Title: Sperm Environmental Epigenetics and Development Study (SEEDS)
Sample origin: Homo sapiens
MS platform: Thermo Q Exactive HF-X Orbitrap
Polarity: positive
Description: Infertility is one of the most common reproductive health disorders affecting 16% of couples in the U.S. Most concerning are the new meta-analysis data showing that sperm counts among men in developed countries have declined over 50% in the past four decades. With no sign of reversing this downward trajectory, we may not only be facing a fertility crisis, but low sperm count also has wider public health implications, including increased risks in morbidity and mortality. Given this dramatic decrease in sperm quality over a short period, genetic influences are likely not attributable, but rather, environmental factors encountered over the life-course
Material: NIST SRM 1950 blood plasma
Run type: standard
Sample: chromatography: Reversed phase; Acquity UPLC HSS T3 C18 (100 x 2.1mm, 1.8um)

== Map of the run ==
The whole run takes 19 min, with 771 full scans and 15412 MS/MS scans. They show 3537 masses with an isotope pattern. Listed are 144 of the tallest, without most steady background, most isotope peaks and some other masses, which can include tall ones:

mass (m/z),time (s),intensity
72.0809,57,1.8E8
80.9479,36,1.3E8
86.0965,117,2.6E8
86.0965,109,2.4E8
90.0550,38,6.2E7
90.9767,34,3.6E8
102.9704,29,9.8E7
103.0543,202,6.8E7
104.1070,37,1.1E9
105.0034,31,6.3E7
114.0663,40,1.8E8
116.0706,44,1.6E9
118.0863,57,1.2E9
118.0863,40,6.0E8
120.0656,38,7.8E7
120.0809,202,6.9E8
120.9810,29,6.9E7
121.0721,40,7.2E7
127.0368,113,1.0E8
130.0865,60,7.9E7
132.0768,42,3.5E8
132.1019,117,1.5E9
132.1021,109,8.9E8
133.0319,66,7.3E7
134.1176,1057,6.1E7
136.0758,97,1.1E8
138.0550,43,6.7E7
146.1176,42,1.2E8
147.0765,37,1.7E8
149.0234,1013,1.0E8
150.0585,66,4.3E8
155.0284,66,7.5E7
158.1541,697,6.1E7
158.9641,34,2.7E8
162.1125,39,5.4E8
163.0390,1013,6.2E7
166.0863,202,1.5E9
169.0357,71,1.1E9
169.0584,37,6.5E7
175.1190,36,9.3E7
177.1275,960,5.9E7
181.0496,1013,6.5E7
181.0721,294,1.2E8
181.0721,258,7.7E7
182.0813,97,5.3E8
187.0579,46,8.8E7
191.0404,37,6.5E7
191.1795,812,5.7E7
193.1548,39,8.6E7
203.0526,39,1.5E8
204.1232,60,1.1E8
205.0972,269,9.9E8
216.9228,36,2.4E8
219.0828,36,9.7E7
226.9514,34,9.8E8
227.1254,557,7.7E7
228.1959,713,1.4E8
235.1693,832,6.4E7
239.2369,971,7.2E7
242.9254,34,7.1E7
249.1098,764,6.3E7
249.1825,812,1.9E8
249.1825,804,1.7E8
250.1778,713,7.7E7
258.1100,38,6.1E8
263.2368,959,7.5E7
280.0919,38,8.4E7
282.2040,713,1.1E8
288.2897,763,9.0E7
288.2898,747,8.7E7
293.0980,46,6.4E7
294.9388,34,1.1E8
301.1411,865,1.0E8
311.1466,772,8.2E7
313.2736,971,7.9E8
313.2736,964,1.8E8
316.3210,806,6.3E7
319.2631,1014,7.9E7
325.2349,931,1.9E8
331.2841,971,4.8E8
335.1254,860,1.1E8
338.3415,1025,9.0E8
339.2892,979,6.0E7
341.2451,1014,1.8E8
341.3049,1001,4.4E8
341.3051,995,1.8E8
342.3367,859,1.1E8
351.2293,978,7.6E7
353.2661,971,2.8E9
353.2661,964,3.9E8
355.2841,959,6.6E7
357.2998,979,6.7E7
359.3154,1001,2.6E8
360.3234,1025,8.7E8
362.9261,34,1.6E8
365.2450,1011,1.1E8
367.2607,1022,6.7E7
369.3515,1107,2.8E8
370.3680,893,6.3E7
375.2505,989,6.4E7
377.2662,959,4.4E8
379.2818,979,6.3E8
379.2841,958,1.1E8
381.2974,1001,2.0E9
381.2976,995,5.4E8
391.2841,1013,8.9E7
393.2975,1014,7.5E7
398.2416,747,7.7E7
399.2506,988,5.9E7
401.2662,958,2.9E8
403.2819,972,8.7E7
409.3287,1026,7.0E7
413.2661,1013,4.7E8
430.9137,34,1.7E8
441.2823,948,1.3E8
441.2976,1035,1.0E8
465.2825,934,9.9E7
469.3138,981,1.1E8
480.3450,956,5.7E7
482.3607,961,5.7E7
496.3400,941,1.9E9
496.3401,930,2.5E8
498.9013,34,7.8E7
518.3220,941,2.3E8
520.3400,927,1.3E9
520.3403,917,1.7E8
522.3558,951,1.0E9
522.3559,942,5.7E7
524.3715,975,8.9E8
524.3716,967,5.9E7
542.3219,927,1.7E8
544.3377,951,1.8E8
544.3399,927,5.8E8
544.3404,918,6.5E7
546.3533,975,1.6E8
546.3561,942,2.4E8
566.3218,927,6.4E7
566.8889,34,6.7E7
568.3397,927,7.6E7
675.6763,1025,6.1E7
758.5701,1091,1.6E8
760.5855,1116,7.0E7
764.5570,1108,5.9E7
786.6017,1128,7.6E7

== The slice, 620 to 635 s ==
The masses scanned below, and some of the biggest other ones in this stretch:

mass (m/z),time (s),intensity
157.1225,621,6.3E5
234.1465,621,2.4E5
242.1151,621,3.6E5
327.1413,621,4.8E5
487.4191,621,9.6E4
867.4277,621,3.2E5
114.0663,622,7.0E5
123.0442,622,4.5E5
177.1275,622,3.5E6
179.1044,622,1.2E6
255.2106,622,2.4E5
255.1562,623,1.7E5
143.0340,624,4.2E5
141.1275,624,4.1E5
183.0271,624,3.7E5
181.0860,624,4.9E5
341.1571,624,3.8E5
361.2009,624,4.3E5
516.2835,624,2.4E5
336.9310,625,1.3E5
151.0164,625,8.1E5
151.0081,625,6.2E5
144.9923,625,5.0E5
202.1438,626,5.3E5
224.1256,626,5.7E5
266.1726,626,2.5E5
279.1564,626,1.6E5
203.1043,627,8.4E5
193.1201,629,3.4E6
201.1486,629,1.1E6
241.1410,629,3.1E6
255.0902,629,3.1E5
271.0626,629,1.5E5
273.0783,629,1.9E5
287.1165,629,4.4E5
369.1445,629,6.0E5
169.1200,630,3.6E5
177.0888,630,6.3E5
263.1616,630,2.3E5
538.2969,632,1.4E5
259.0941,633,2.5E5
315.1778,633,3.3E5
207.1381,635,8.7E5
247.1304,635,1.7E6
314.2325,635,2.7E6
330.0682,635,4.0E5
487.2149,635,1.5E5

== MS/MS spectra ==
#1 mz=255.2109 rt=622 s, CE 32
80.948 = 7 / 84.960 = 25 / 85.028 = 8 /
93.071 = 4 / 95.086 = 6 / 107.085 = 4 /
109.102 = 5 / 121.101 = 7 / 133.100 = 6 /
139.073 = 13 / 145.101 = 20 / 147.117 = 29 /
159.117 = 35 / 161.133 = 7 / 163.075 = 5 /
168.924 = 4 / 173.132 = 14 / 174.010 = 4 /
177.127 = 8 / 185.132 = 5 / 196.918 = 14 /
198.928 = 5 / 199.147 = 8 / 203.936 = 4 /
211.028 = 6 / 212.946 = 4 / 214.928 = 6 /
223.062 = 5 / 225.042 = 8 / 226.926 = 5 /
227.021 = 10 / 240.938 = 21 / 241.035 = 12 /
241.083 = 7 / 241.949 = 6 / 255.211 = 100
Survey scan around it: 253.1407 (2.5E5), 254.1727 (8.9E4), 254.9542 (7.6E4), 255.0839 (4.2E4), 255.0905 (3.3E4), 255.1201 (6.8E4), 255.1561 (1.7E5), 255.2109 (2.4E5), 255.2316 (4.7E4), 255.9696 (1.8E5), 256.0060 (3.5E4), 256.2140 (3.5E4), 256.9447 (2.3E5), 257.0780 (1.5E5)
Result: Ion C19H27+, likely [M+H-2H2O]+ of C19H30O2; structure open. The spectrum may be mixed.

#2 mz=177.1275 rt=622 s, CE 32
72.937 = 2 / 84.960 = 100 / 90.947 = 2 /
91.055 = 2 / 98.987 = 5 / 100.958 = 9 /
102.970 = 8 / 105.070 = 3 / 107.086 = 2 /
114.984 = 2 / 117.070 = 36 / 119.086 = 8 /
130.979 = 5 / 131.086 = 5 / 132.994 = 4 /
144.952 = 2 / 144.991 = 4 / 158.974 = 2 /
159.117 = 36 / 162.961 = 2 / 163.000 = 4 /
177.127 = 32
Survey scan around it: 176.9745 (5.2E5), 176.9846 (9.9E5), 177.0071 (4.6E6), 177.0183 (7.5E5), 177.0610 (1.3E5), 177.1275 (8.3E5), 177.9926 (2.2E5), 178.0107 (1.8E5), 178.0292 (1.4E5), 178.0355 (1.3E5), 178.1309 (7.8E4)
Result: Ion formula probably C12H17O+. The spectrum may be mixed.

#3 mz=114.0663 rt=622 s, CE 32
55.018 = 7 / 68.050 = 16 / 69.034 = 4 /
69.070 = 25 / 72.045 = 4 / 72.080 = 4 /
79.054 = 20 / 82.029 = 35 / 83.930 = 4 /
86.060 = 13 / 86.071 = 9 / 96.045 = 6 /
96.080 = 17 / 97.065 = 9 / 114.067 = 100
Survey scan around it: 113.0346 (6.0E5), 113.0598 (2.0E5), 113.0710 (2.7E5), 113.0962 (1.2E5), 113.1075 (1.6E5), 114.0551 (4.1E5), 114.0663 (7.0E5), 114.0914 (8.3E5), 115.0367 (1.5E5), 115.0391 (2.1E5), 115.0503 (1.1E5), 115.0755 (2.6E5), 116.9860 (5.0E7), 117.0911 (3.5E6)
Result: Ion formula C4H8N3O+; adduct and structure open. The spectrum may be mixed.

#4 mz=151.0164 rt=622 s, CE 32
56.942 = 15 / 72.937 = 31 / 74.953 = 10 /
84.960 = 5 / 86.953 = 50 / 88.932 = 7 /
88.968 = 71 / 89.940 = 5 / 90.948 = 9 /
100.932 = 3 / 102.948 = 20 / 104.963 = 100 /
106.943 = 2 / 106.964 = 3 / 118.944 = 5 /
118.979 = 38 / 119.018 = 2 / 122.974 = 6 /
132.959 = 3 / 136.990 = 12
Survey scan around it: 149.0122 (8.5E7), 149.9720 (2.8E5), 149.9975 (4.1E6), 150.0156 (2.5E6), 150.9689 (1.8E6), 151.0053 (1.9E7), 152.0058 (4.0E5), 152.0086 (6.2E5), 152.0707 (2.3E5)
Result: Likely inorganic or metal-containing ion. Estimated probability 0.80. The spectrum may be mixed.

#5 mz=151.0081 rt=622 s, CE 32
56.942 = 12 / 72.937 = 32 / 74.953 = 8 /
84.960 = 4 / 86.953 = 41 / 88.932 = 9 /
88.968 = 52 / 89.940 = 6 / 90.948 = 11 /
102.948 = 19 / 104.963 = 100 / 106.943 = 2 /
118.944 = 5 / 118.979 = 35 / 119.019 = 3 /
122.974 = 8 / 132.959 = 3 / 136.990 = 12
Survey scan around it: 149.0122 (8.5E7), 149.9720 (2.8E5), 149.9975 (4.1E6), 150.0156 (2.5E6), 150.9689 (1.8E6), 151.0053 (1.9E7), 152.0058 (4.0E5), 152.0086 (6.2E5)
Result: Likely inorganic or metal-containing ion. Estimated probability 0.80.

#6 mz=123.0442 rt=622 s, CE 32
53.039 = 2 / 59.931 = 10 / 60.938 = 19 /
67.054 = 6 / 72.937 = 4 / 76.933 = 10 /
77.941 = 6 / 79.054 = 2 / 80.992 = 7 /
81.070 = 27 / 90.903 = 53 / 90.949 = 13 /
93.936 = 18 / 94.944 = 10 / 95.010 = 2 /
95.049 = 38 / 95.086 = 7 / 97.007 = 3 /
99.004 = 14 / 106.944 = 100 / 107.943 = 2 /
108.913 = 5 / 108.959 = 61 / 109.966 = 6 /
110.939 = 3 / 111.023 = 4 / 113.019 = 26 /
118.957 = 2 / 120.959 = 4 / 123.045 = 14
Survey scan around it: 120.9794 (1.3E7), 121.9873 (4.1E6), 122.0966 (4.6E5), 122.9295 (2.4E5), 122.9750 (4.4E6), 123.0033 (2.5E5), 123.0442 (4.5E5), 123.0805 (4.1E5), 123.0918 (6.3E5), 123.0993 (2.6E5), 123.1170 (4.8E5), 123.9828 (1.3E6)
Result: Ion formula probably C7H7O2+. This spectrum alone may not be enough to confirm it. Much of the strong signal is not assigned to this ion. The spectrum may be mixed.

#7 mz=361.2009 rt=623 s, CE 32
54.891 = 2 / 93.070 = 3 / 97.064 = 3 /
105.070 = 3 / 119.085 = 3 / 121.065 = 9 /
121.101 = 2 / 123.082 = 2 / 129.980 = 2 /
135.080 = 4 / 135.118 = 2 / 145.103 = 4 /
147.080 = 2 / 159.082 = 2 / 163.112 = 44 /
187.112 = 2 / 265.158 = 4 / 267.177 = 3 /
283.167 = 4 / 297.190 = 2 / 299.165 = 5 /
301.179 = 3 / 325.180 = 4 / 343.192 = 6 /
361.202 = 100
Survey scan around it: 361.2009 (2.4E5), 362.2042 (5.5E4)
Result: C21H28O5, [M+H]+: Cortisone or an isomer (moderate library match). C1CC2C(C(=O)CC3(C)C2CCC3(O)C(=O)CO)C2(C)CCC(=O)C=C12. Class: Steroids and steroid derivatives.
Peaks:
93.070 C7H9+
97.064 C6H9O+
105.070 C8H9+
119.085 C9H11+
121.065 C8H9O+
121.101 C9H13+
135.080 C9H11O+
135.118 C10H15+
147.080 C10H11O+
163.112 C11H15O+
187.112 C13H15O+
265.158 C19H21O+
299.165 C19H23O3+ (loss of C2H6O2)
325.180 C21H25O3+ (loss of 2 H2O)
361.202 C21H29O5+ (precursor)

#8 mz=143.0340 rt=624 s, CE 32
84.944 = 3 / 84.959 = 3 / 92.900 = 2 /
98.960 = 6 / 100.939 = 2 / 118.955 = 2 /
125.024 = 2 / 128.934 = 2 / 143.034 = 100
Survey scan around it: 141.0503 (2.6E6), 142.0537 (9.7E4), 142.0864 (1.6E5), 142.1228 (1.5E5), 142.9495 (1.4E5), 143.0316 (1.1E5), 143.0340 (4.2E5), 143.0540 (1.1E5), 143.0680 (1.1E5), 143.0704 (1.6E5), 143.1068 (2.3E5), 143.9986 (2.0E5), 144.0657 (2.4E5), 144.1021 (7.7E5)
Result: Likely inorganic or metal-containing ion. Estimated probability 0.80. The spectrum may be mixed.

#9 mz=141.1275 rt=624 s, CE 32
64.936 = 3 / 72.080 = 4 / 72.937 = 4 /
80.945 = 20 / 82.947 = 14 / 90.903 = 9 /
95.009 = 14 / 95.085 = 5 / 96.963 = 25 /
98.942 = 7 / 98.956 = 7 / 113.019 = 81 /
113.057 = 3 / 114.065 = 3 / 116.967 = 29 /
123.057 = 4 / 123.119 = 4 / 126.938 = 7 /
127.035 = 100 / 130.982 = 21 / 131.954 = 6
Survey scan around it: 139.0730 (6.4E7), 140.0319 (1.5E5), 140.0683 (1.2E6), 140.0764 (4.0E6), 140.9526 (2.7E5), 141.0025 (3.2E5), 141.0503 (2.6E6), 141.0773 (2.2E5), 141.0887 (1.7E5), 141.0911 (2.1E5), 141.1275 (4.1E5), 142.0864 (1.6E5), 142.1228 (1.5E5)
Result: Ion formula probably C9H17O+. Much of the strong signal is not assigned to this ion. The spectrum may be mixed.

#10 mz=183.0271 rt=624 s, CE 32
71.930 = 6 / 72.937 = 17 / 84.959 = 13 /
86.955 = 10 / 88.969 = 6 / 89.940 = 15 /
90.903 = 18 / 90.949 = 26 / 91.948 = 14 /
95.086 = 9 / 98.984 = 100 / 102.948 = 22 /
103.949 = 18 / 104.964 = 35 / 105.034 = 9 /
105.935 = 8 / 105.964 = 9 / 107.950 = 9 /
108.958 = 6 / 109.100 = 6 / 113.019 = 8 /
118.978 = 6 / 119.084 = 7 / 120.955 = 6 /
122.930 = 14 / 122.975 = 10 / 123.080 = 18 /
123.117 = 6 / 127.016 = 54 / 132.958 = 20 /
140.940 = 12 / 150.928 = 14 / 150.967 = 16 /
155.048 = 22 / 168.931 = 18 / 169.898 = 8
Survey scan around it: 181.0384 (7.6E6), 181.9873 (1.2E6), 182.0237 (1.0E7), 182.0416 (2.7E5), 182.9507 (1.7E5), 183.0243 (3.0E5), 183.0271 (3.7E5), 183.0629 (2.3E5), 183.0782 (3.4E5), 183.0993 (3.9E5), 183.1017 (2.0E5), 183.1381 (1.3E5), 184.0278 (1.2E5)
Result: Likely inorganic or metal-containing ion. Estimated probability 0.80. The spectrum may be mixed.

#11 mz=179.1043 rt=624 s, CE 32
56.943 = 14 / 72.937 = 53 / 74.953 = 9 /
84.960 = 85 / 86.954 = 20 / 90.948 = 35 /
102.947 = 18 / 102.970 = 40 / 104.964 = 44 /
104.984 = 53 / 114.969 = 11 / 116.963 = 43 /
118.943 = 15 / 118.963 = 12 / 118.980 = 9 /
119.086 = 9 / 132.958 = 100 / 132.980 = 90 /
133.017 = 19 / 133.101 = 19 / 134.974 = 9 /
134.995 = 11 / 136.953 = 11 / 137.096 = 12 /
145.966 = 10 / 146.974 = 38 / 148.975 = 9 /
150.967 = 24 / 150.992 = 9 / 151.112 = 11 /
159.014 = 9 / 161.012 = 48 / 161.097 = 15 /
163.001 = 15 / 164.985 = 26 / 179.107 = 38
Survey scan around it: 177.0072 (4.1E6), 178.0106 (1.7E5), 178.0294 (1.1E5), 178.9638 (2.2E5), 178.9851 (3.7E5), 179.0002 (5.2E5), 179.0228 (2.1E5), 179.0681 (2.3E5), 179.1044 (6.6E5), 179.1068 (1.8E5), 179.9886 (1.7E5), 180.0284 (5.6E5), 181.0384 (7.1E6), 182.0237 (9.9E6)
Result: Ion formula probably C9H16NaO2+. Another ion of the same compound would help confirm this. Much of the strong signal is not assigned to this ion. The spectrum may be mixed.

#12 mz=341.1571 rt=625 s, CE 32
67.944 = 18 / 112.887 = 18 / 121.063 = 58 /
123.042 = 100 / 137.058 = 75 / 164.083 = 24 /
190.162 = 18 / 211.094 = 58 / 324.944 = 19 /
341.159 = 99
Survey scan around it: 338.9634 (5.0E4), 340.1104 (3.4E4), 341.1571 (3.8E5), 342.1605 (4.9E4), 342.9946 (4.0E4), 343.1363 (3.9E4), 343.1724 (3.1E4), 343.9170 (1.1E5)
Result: Ion formula probably C15H26NaO7+. Estimated probability 0.70.
Peaks:
121.063 C6H10NaO+
123.042 C5H8NaO2+
137.058 C6H10NaO2+
164.083 C10H12O2+•
211.094 C9H16NaO4+
341.159 C15H26NaO7+ (precursor)

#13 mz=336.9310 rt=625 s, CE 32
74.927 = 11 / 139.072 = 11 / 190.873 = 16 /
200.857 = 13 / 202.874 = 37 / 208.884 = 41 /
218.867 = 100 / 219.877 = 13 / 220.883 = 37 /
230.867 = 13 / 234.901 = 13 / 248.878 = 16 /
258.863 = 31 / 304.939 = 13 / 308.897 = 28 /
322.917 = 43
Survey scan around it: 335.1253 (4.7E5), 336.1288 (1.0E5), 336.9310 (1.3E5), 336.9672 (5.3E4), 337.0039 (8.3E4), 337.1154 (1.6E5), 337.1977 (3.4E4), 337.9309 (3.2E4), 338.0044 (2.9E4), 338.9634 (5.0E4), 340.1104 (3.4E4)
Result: Likely inorganic or metal-containing ion. Estimated probability 0.80. The spectrum may be mixed.

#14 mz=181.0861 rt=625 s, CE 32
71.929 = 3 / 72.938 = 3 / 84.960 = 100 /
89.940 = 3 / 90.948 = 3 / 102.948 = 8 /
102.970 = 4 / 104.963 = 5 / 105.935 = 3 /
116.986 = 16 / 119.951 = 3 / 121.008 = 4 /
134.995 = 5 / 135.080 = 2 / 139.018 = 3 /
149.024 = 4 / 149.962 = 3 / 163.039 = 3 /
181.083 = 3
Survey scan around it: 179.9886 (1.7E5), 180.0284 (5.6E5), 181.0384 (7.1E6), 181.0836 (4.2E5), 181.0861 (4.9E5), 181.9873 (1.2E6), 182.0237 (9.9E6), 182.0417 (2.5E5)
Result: Ion formula probably C10H13O3+. This spectrum alone may not be enough to confirm it. Much of the strong signal is not assigned to this ion. The spectrum may be mixed.

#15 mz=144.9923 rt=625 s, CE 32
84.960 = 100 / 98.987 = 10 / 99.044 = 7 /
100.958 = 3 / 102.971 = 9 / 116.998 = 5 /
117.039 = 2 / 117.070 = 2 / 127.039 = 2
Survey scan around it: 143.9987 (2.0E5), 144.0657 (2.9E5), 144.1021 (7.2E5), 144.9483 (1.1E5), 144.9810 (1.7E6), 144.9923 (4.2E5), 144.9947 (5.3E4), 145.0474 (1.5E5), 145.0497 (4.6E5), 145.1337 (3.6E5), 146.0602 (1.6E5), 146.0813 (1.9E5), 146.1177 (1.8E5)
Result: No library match. Formula: undetermined. The spectrum may be mixed.

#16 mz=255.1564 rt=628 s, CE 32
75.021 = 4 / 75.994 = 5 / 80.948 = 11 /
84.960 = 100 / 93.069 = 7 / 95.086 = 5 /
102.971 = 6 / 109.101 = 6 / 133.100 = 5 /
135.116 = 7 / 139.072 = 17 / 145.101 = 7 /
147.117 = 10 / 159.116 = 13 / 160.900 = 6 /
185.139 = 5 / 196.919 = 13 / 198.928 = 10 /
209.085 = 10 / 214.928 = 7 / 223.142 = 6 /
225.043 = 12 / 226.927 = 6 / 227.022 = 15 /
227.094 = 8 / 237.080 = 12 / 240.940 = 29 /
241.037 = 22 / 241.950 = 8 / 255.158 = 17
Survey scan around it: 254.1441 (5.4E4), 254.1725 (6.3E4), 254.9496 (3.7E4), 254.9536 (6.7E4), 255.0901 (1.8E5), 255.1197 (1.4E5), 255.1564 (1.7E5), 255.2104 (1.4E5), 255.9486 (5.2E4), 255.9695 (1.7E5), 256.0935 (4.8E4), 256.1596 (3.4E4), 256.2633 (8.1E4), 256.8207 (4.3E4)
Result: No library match. Formula: undetermined. The spectrum may be mixed.

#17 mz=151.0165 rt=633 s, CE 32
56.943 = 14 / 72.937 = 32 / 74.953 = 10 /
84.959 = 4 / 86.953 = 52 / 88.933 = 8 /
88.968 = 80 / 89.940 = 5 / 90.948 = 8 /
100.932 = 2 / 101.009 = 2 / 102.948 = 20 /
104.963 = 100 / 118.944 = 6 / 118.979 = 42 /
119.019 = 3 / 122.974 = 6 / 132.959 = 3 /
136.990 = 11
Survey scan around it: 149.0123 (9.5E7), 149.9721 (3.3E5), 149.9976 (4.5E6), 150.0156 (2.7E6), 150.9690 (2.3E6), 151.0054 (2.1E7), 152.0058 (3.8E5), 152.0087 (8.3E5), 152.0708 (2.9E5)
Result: Likely inorganic or metal-containing ion. Estimated probability 0.80. The spectrum may be mixed.

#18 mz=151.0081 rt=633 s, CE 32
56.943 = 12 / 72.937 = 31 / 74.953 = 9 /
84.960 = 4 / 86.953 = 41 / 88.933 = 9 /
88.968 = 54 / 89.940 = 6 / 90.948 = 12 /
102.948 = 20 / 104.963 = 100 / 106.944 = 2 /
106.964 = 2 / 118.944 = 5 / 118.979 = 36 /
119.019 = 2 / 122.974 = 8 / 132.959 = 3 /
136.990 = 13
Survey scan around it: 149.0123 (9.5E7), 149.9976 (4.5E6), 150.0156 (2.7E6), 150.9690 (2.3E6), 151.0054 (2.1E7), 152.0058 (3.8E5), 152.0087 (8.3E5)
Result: Likely inorganic or metal-containing ion. Estimated probability 0.80.

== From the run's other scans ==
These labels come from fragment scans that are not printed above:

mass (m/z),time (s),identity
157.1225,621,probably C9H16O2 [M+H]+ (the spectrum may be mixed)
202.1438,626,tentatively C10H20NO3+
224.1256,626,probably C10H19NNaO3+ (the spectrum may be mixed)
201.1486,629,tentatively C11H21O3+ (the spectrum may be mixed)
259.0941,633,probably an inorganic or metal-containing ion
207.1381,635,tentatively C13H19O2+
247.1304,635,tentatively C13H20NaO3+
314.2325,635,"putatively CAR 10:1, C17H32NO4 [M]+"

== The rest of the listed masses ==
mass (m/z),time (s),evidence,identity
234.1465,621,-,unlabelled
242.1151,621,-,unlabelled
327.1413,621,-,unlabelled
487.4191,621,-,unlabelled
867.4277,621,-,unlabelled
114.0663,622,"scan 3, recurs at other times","probably C4H8N3O+ (the spectrum may be mixed) (perhaps background, or a peak's tail)"
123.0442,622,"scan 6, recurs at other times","tentatively C7H7O2+ (the spectrum may be mixed) (perhaps background, or a peak's tail)"
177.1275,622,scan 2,tentatively C12H17O+ (the spectrum may be mixed)
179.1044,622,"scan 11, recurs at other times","tentatively C9H16NaO2+ (the spectrum may be mixed) (perhaps background, or a peak's tail)"
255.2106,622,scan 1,probably C19H30O2 [M+H-2H2O]+ (the spectrum may be mixed)
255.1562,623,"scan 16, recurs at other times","unlabelled (perhaps background, or a peak's tail)"
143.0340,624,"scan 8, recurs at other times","probably an inorganic or metal-containing ion (perhaps background, or a peak's tail)"
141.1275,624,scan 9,tentatively C9H17O+ (the spectrum may be mixed)
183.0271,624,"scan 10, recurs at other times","probably an inorganic or metal-containing ion (perhaps background, or a peak's tail)"
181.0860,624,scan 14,tentatively C10H13O3+ (the spectrum may be mixed)
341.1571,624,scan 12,tentatively C15H26NaO7+
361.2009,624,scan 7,"tentatively Cortisone or an isomer, C21H28O5 [M+H]+"
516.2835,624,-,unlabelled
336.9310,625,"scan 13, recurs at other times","probably an inorganic or metal-containing ion (perhaps background, or a peak's tail)"
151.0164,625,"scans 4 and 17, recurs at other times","probably an inorganic or metal-containing ion (perhaps background, or a peak's tail)"
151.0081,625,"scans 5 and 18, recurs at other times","probably an inorganic or metal-containing ion (perhaps background, or a peak's tail)"
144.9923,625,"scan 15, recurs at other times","unlabelled (perhaps background, or a peak's tail)"
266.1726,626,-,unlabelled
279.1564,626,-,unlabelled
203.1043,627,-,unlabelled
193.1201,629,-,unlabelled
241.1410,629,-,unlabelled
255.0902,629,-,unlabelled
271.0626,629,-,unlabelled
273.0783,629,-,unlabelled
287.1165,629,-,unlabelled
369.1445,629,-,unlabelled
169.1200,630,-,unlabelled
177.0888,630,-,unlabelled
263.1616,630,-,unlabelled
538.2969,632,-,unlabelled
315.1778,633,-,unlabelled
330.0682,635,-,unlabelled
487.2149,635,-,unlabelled